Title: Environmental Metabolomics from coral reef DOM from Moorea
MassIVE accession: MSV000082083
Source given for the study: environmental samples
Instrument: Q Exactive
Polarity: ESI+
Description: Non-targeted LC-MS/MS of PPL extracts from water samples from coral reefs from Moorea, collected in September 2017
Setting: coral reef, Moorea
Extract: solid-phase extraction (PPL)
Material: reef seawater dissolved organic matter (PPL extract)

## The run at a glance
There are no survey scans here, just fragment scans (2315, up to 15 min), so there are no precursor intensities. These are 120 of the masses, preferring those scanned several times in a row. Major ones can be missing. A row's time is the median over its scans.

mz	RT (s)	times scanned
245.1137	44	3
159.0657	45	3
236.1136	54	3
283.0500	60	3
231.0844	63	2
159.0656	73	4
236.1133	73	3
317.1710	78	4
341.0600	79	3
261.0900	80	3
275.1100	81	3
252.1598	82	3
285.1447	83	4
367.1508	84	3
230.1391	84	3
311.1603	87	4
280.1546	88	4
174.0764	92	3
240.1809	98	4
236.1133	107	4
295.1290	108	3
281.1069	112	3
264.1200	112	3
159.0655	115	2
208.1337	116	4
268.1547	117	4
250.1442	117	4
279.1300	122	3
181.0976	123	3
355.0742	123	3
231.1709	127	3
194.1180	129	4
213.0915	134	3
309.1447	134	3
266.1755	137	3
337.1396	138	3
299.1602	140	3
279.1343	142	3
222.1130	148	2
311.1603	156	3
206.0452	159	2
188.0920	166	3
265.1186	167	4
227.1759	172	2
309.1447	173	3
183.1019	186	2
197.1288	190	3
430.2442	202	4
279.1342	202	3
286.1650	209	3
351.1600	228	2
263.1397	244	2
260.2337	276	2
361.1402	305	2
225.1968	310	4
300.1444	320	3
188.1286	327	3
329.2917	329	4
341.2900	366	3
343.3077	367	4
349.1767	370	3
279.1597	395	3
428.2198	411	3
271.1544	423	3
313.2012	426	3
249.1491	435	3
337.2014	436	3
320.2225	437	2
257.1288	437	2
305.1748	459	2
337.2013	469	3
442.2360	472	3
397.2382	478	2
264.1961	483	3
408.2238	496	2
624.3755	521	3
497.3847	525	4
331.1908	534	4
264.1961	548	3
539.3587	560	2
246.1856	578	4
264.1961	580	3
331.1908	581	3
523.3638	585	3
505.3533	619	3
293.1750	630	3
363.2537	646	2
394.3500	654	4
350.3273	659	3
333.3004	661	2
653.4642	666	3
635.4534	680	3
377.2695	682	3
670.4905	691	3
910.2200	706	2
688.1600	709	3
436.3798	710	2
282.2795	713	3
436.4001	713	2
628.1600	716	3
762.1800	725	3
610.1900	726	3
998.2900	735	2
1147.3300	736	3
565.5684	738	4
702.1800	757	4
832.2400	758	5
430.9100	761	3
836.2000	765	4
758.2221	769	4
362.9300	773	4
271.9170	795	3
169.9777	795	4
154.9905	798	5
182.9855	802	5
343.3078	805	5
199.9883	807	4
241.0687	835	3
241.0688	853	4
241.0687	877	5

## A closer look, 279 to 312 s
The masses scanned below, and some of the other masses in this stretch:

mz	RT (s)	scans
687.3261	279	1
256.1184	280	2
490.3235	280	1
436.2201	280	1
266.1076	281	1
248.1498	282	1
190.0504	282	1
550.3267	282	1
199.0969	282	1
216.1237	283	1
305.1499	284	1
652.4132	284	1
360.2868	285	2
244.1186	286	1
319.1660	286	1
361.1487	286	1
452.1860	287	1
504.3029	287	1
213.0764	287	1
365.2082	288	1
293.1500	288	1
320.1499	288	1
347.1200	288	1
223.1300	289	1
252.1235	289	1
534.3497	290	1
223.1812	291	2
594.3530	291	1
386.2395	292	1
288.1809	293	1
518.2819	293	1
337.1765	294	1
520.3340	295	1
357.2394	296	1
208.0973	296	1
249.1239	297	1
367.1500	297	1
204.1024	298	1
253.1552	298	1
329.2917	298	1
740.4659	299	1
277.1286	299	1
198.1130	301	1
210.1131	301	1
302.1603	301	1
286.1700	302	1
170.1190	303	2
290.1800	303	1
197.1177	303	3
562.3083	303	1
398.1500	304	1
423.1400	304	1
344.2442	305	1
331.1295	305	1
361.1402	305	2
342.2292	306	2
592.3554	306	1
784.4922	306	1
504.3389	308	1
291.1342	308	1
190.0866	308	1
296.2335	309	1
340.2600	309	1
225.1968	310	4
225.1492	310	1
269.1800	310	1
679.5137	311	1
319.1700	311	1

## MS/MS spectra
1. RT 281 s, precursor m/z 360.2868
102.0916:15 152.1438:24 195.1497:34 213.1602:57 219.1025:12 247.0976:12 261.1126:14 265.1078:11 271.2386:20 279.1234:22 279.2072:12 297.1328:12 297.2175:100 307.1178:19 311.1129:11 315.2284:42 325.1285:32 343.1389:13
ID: Mass differences fit C2H7N to 315.2284. Small ions: 152.1438 C10H18N+, 102.0916 C5H12NO+. Formula candidates: C18H38N3O4+, score 0.10. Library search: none.

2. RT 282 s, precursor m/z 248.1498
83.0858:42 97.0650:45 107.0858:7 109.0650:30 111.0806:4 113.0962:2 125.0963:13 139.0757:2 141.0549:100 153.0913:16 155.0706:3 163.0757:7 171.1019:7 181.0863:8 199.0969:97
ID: Likely formula C11H18O5 ([M+NH4]+, ion C11H22NO5+).
Peaks:
  83.0858 C6H11+
  97.0650 C6H9O+
  107.0858 C8H11+
  109.0650 C7H9O+
  125.0963 C8H13O+
  153.0913 C9H13O2+
  163.0757 C10H11O2+
  171.1019 C9H15O3+
  181.0863 C10H13O3+
  199.0969 C10H15O4+

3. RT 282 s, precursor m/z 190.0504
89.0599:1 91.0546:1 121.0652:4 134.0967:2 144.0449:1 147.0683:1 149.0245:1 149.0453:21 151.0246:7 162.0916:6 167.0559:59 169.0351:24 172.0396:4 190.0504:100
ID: The ion is C10H8NO3+.

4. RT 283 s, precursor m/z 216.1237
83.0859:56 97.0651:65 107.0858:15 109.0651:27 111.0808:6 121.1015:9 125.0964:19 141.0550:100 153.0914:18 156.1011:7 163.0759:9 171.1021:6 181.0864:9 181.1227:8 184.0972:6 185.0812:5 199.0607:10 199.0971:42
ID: Likely formula C10H14O4 ([M+NH4]+, ion C10H18NO4+).
Peaks:
  83.0859 C6H11+
  97.0651 C6H9O+
  107.0858 C8H11+
  109.0651 C7H9O+
  111.0808 C7H11O+
  121.1015 C9H13+
  125.0964 C8H13O+
  141.0550 C7H9O3+
  153.0914 C9H13O2+
  163.0759 C10H11O2+
  171.1021 C9H15O3+
  181.0864 C10H13O3+
  184.0972 C9H14NO3+
  185.0812 C9H13O4+
  199.0971 C10H15O4+

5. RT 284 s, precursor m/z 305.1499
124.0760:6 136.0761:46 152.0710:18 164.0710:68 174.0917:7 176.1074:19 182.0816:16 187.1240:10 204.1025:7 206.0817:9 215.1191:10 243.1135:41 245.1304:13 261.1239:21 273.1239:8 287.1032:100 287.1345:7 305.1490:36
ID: The ion is C16H21N2O4+.
Peaks:
  124.0760 C7H10NO+
  136.0761 C8H10NO+
  152.0710 C8H10NO2+
  164.0710 C9H10NO2+
  174.0917 C11H12NO+
  176.1074 C11H14NO+
  182.0816 C9H12NO3+
  187.1240 C12H15N2+
  204.1025 C12H14NO2+
  206.0817 C11H12NO3+
  215.1191 C13H15N2O+
  243.1135 C14H15N2O2+
  261.1239 C14H17N2O3+
  273.1239 C15H17N2O3+
  305.1490 C16H21N2O4+ precursor

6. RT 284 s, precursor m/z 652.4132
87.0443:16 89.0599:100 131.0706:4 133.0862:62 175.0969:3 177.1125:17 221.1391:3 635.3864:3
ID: C28H58O15, [M+NH4]+: HO-PEG14-OH or an isomer (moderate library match). OCCOCCOCCOCCOCCOCCOCCOCCOCCOCCOCCOCCOCCOCCO.
Peaks:
  87.0443 C4H7O2+
  89.0599 C4H9O2+
  131.0706 C6H11O3+
  133.0862 C6H13O3+
  175.0969 C8H15O4+
  177.1125 C8H17O4+
  221.1391 C10H21O5+
  635.3864 C28H59O15+

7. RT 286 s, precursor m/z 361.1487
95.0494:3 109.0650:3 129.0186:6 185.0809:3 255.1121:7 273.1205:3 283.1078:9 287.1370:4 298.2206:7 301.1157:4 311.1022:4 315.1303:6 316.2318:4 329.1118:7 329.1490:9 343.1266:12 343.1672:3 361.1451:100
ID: Small ions: 129.0186 C5H5O4+, 109.0650 C7H9O+, 95.0494 C6H7O+. No formula scored well. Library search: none.

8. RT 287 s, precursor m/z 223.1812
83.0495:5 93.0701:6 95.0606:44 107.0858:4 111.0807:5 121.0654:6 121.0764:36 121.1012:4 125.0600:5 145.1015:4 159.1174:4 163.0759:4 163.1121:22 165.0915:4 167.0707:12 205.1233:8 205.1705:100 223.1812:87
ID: Likely formula C13H22N2O ([M+H]+, ion C13H23N2O+).
Peaks:
  83.0495 C5H7O+
  93.0701 C7H9+
  95.0606 C5H7N2+
  107.0858 C8H11+
  111.0807 C7H11O+
  121.0654 C8H9O+
  121.0764 C7H9N2+
  121.1012 C9H13+
  159.1174 C12H15+
  163.1121 C11H15O+
  205.1705 C13H21N2+
  223.1812 C13H23N2O+ precursor

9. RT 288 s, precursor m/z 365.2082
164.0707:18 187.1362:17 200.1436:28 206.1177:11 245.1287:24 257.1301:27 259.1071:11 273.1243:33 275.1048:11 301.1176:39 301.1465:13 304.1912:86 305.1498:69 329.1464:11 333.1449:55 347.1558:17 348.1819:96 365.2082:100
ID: Mass differences fit NH3 to 348.1819. Formula candidates: C19H29N2O5+, score 0.90. Under C19H29N2O5+: fragment formulas: 348.1819 C19H26NO5+, 305.1498 C16H21N2O4+, 304.1912 C18H26NO3+, 245.1287 C14H17N2O2+, 206.1177 C12H16NO2+, 200.1436 C14H18N+, 164.0707 C9H10NO2+. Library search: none.

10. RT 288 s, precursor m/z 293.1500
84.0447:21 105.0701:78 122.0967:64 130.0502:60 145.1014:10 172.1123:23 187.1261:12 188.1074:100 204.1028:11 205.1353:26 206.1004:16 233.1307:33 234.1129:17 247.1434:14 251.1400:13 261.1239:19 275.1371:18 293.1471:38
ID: The ion is C15H21N2O4+. Likely class: Carboxylic acids and derivatives.
Peaks:
  84.0447 C4H6NO+
  105.0701 C8H9+
  122.0967 C8H12N+
  130.0502 C5H8NO3+
  145.1014 C11H13+
  172.1123 C12H14N+
  188.1074 C12H14NO+
  204.1028 C12H14NO2+
  234.1129 C13H16NO3+
  251.1400 C13H19N2O3+
  261.1239 C14H17N2O3+
  293.1471 C15H21N2O4+ precursor

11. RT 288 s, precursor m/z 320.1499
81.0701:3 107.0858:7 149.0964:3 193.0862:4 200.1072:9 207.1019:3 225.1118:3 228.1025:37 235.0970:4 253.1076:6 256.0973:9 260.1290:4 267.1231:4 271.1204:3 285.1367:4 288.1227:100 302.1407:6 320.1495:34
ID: Likely formula C17H21NO5 ([M+H]+, ion C17H22NO5+).
Peaks:
  107.0858 C8H11+
  193.0862 C11H13O3+
  200.1072 C13H14NO+
  228.1025 C14H14NO2+
  235.0970 C13H15O4+
  253.1076 C13H17O5+
  256.0973 C15H14NO3+
  288.1227 C16H18NO4+
  320.1495 C17H22NO5+ precursor

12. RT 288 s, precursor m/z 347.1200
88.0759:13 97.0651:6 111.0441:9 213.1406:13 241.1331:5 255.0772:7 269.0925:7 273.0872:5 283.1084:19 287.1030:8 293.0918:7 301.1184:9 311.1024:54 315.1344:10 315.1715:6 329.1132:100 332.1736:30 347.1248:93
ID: Small ions: 111.0441 C6H7O2+, 97.0651 C6H9O+, 88.0759 C4H10NO+. No formula scored well. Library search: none.

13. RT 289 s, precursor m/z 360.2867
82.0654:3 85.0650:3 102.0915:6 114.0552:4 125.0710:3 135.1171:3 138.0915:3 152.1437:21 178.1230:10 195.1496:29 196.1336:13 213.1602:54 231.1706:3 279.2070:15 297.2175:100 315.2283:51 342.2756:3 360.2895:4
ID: Ion formula probably C18H38N3O4+.
Peaks:
  102.0915 C5H12NO+
  114.0552 C5H8NO2+
  152.1437 C10H18N+
  178.1230 C11H16NO+
  195.1496 C11H19N2O+
  196.1336 C11H18NO2+
  213.1602 C11H21N2O2+
  279.2070 C16H27N2O2+
  297.2175 C16H29N2O3+
  315.2283 C16H31N2O4+
  360.2895 C18H38N3O4+ precursor

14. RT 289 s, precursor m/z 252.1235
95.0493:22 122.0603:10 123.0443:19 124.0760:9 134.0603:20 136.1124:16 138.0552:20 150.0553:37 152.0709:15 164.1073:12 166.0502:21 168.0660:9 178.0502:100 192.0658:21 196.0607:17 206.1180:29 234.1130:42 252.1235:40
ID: The ion is C13H18NO4+.
Peaks:
  95.0493 C6H7O+
  122.0603 C7H8NO+
  123.0443 C7H7O2+
  124.0760 C7H10NO+
  134.0603 C8H8NO+
  136.1124 C9H14N+
  138.0552 C7H8NO2+
  150.0553 C8H8NO2+
  152.0709 C8H10NO2+
  164.1073 C10H14NO+
  166.0502 C8H8NO3+
  168.0660 C8H10NO3+
  178.0502 C9H8NO3+
  192.0658 C10H10NO3+
  196.0607 C9H10NO4+
  206.1180 C12H16NO2+
  234.1130 C13H16NO3+
  252.1235 C13H18NO4+ precursor

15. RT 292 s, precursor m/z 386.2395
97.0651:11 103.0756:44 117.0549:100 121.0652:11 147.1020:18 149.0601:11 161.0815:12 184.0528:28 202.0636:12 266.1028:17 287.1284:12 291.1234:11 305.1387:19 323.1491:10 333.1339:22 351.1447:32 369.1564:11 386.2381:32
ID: Likely formula C16H32O9 ([M+NH4]+, ion C16H36NO9+). Likely class: Carboxylic acids and derivatives.
Peaks:
  97.0651 C6H9O+
  103.0756 C5H11O2+
  117.0549 C5H9O3+
  121.0652 C8H9O+
  147.1020 C7H15O3+
  149.0601 C9H9O2+
  161.0815 C7H13O4+
  386.2381 C16H36NO9+ precursor
Possible structures for C16H32O9 [M+NH4]+ (probability):
  COCCOCCOCCOCCOCCOCCOCC(=O)OC, p=0.35
  COCCOCCOCCOCCOCCOCCOCCC(=O)O, p=0.05
  none of these, p=0.60

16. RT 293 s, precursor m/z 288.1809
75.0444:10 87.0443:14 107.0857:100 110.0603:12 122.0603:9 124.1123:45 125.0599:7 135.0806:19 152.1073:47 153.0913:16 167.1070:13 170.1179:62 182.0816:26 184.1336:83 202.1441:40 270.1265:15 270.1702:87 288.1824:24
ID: Likely formula C14H25NO5 ([M+H]+, ion C14H26NO5+).
Peaks:
  75.0444 C3H7O2+
  87.0443 C4H7O2+
  107.0857 C8H11+
  110.0603 C6H8NO+
  122.0603 C7H8NO+
  124.1123 C8H14N+
  125.0599 C7H9O2+
  135.0806 C9H11O+
  152.1073 C9H14NO+
  153.0913 C9H13O2+
  167.1070 C10H15O2+
  170.1179 C9H16NO2+
  184.1336 C10H18NO2+
  202.1441 C10H20NO3+
  270.1702 C14H24NO4+
  288.1824 C14H26NO5+ precursor

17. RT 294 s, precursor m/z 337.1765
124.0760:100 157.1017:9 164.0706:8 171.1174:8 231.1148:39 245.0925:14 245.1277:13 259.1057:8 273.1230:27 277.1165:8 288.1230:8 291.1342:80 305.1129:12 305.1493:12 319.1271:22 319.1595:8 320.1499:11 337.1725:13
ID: Ion formula probably C17H25N2O5+.
Peaks:
  124.0760 C7H10NO+
  157.1017 C12H13+
  164.0706 C9H10NO2+
  171.1174 C13H15+
  273.1230 C15H17N2O3+
  288.1230 C16H18NO4+
  291.1342 C15H19N2O4+
  305.1493 C16H21N2O4+
  320.1499 C17H22NO5+
  337.1725 C17H25N2O5+ precursor
Possible structures for C17H24N2O5 [M+H]+ (probability):
  CCOCCN1C(=O)COCC1C(O)c1ccc(NC(C)=O)cc1, p=0.45
  none of these, p=0.55

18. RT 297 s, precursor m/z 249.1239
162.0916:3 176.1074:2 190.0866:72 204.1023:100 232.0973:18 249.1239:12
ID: Likely formula C13H16N2O3 ([M+H]+, ion C13H17N2O3+).
Peaks:
  190.0866 C11H12NO2+
  204.1023 C12H14NO2+
  232.0973 C13H14NO3+
  249.1239 C13H17N2O3+ precursor
Possible structures for C13H16N2O3 [M+H]+ (probability):
  2-(5-methoxy-1,3-dimethyl-2-oxoindol-3-yl)acetamide, COc1ccc2c(c1)C(C)(CC(N)=O)C(=O)N2C, p=0.30
  none of these, p=0.70

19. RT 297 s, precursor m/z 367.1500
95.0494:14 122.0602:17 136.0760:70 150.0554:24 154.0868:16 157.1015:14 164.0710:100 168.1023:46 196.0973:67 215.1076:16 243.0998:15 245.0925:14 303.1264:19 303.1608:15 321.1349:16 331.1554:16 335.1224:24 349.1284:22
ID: Ion formula probably C17H23N2O7+. Another ion of the same compound would help confirm this.
Peaks:
  95.0494 C6H7O+
  122.0602 C7H8NO+
  136.0760 C8H10NO+
  150.0554 C8H8NO2+
  154.0868 C8H12NO2+
  157.1015 C12H13+
  164.0710 C9H10NO2+
  168.1023 C9H14NO2+
  196.0973 C10H14NO3+
  215.1076 C14H15O2+
  245.0925 C13H13N2O3+

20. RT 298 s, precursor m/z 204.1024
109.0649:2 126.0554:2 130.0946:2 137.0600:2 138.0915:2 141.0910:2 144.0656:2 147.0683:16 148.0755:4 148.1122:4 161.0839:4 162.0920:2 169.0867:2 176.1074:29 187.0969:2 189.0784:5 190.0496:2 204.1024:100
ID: The ion is C12H14NO2+.
Peaks:
  109.0649 C7H9O+
  126.0554 C6H8NO2+
  137.0600 C8H9O2+
  138.0915 C8H12NO+
  147.0683 C9H9NO+•
  148.0755 C9H10NO+
  148.1122 C10H14N+
  161.0839 C10H11NO+•
  162.0920 C10H12NO+
  176.1074 C11H14NO+
  189.0784 C11H11NO2+•
  204.1024 C12H14NO2+ precursor

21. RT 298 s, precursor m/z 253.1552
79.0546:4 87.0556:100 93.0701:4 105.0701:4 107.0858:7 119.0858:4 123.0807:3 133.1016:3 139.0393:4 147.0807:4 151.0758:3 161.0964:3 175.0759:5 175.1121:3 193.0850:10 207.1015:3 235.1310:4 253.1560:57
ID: Ion formula probably C13H21N2O3+.
Peaks:
  87.0556 C3H7N2O+
  93.0701 C7H9+
  105.0701 C8H9+
  107.0858 C8H11+
  119.0858 C9H11+
  139.0393 C7H7O3+
  147.0807 C10H11O+
  175.0759 C11H11O2+
  253.1560 C13H21N2O3+ precursor

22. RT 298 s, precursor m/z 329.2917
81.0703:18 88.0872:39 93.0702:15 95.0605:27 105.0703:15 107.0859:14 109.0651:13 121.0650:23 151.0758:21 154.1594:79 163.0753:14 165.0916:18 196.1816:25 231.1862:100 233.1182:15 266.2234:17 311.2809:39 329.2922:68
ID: Mass differences fit H2O to 311.2809. Formula candidates: C17H37N4O2+, score 0.89. The first would be C17H36N4O2 as [M+H]+. Under C17H37N4O2+: assigned ions: 311.2809 C17H35N4O+, 266.2234 C15H28N3O+, 196.1816 C11H22N3+, 165.0916 C10H13O2+, 163.0753 C10H11O2+, 154.1594 C10H20N+, 151.0758 C9H11O2+, 121.0650 C8H9O+, 109.0651 C7H9O+, 107.0859 C8H11+, 105.0703 C8H9+, 95.0605 C5H7N2+, 93.0702 C7H9+, 88.0872 C3H10N3+, 81.0703 C6H9+. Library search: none.

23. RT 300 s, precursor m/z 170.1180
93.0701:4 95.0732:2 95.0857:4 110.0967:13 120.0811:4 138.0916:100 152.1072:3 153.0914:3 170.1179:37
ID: The ion is C9H16NO2+.
Peaks:
  110.0967 C7H12N+
  138.0916 C8H12NO+
  170.1179 C9H16NO2+ precursor

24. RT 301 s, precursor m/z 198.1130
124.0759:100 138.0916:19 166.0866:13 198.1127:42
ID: Likely formula C10H15NO3 ([M+H]+, ion C10H16NO3+).
Peaks:
  124.0759 C7H10NO+
  138.0916 C8H12NO+
  166.0866 C9H12NO2+
  198.1127 C10H16NO3+ precursor

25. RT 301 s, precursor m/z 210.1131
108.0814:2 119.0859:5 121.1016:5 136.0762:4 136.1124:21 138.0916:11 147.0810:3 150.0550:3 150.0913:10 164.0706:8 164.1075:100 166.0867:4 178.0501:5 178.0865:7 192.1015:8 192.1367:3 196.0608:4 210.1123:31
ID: Likely formula C11H15NO3 ([M+H]+, ion C11H16NO3+).
Peaks:
  119.0859 C9H11+
  121.1016 C9H13+
  136.1124 C9H14N+
  138.0916 C8H12NO+
  150.0913 C9H12NO+
  164.0706 C9H10NO2+
  164.1075 C10H14NO+
  166.0867 C9H12NO2+
  178.0865 C10H12NO2+
  192.1015 C11H14NO2+
  210.1123 C11H16NO3+ precursor

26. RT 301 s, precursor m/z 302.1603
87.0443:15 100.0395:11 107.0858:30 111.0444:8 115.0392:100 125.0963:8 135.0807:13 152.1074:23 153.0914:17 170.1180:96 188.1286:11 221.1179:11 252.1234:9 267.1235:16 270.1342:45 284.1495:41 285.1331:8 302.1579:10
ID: The ion is C14H24NO6+.
Peaks:
  87.0443 C4H7O2+
  100.0395 C4H6NO2+
  107.0858 C8H11+
  111.0444 C6H7O2+
  115.0392 C5H7O3+
  125.0963 C8H13O+
  135.0807 C9H11O+
  152.1074 C9H14NO+
  153.0914 C9H13O2+
  170.1180 C9H16NO2+
  188.1286 C9H18NO3+
  221.1179 C13H17O3+
  252.1234 C13H18NO4+
  267.1235 C14H19O5+
  270.1342 C13H20NO5+
  284.1495 C14H22NO5+
  285.1331 C14H21O6+
  302.1579 C14H24NO6+ precursor

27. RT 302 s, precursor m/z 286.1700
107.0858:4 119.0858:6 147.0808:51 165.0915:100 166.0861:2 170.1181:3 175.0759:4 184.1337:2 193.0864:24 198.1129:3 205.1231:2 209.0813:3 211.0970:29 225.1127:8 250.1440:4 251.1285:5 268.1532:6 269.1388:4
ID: Small ions: 119.0858 C9H11+. No formula scored well. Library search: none.

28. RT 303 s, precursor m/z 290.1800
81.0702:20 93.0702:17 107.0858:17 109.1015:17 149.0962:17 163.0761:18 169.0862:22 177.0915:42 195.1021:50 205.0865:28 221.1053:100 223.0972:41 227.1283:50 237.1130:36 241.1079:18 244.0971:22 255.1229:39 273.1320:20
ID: Small ions: 109.1015 C8H13+, 81.0702 C6H9+. No formula scored well. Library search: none.

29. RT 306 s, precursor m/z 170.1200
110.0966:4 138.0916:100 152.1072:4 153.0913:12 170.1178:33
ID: Likely formula C9H15NO2 ([M+H]+, ion C9H16NO2+).
Peaks:
  110.0966 C7H12N+
  138.0916 C8H12NO+
  153.0913 C9H13O2+
  170.1178 C9H16NO2+ precursor

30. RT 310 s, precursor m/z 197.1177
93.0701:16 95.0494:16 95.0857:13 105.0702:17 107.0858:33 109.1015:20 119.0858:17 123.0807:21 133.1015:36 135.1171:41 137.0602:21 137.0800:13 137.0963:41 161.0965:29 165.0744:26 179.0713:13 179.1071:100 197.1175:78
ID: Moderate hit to Loliolide, CC1(C)CC(O)CC2(C)OC(=O)C=C12; C11H16O3 as [M+H]+. The formula is firmer than the structure. Belongs to Organoheterocyclic compounds > Benzofurans.
Peaks:
  93.0701 C7H9+
  95.0494 C6H7O+
  95.0857 C7H11+
  105.0702 C8H9+
  107.0858 C8H11+
  109.1015 C8H13+
  119.0858 C9H11+
  123.0807 C8H11O+
  133.1015 C10H13+
  135.1171 C10H15+
  137.0602 C8H9O2+
  137.0963 C9H13O+
  161.0965 C11H13O+
  179.1071 C11H15O2+
  197.1175 C11H17O3+ precursor

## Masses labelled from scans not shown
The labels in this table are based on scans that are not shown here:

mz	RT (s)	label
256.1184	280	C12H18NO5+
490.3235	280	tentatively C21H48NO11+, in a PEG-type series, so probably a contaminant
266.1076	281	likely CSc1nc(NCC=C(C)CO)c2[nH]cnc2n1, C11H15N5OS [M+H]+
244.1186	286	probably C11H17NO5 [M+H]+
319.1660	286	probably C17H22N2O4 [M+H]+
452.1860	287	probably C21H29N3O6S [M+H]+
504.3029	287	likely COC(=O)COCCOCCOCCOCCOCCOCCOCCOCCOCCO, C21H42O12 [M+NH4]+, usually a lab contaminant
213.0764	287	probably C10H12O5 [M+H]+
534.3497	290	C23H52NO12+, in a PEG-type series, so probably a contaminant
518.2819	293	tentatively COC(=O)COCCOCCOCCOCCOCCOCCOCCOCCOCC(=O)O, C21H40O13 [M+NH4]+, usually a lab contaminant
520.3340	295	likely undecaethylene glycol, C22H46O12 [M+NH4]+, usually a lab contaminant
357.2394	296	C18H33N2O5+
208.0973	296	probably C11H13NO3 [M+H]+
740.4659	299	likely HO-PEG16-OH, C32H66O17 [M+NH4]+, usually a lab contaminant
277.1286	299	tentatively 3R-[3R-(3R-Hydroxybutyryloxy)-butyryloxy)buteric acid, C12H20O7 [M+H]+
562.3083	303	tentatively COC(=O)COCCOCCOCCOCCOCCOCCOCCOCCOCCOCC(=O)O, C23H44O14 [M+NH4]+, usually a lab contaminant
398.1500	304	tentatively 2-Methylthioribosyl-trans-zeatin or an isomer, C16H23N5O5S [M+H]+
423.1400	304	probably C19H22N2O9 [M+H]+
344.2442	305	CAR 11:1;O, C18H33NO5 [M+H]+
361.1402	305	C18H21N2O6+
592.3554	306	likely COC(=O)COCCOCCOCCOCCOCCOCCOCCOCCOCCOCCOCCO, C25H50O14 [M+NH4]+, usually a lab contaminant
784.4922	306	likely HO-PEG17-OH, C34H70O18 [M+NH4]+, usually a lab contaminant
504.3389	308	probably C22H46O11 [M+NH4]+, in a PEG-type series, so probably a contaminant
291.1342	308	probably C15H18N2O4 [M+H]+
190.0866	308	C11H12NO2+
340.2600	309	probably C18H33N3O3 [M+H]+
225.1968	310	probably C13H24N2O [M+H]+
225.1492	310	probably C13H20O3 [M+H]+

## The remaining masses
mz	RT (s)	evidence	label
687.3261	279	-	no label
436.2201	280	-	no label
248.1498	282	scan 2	probably C11H18O5 [M+NH4]+
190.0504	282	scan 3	probably C10H8NO3+
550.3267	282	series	likely an ethoxylated polymer, in a series with steps of C2H4O
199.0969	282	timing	probably [M+H]+ of the molecule that gives 216.1237 (C10H14O4)
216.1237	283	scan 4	probably C10H14O4 [M+NH4]+
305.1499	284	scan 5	C16H21N2O4+
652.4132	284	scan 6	tentatively HO-PEG14-OH or an isomer, C28H58O15 [M+NH4]+, usually a lab contaminant
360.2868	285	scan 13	tentatively C18H38N3O4+
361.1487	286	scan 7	no label
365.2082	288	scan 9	no label
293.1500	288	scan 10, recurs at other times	C15H21N2O4+ (perhaps background, or a peak's tail)
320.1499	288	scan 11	probably C17H21NO5 [M+H]+
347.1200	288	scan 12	no label
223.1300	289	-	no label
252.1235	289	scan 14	C13H18NO4+
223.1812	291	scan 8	probably C13H22N2O [M+H]+
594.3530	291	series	likely an ethoxylated polymer, in a series with steps of C2H4O
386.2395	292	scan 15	probably C16H32O9 [M+NH4]+
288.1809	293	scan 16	probably C14H25NO5 [M+H]+
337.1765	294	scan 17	tentatively C17H25N2O5+
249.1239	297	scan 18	probably C13H16N2O3 [M+H]+
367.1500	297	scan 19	tentatively C17H23N2O7+
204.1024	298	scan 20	C12H14NO2+
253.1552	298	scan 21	tentatively C13H21N2O3+
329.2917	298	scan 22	no label
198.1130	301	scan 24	probably C10H15NO3 [M+H]+
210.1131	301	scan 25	probably C11H15NO3 [M+H]+
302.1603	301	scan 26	C14H24NO6+
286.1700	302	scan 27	no label
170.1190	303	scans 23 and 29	probably C9H15NO2 [M+H]+
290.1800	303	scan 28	no label
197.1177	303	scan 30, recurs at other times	tentatively Loliolide or an isomer, C11H16O3 [M+H]+ (perhaps background, or a peak's tail)
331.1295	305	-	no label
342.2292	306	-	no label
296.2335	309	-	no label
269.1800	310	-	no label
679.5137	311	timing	probably [2M+H]+ of the molecule that gives 340.2600 (C18H33N3O3)
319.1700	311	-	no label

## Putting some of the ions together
- At 283 s, 2 masses probably come from one molecule, C10H14O4: 216.1237 [M+NH4]+ and 199.0969 [M+H]+.
- At 309 s, 2 masses probably come from one molecule, C18H33N3O3: 340.2600 [M+H]+ and 679.5137 [2M+H]+.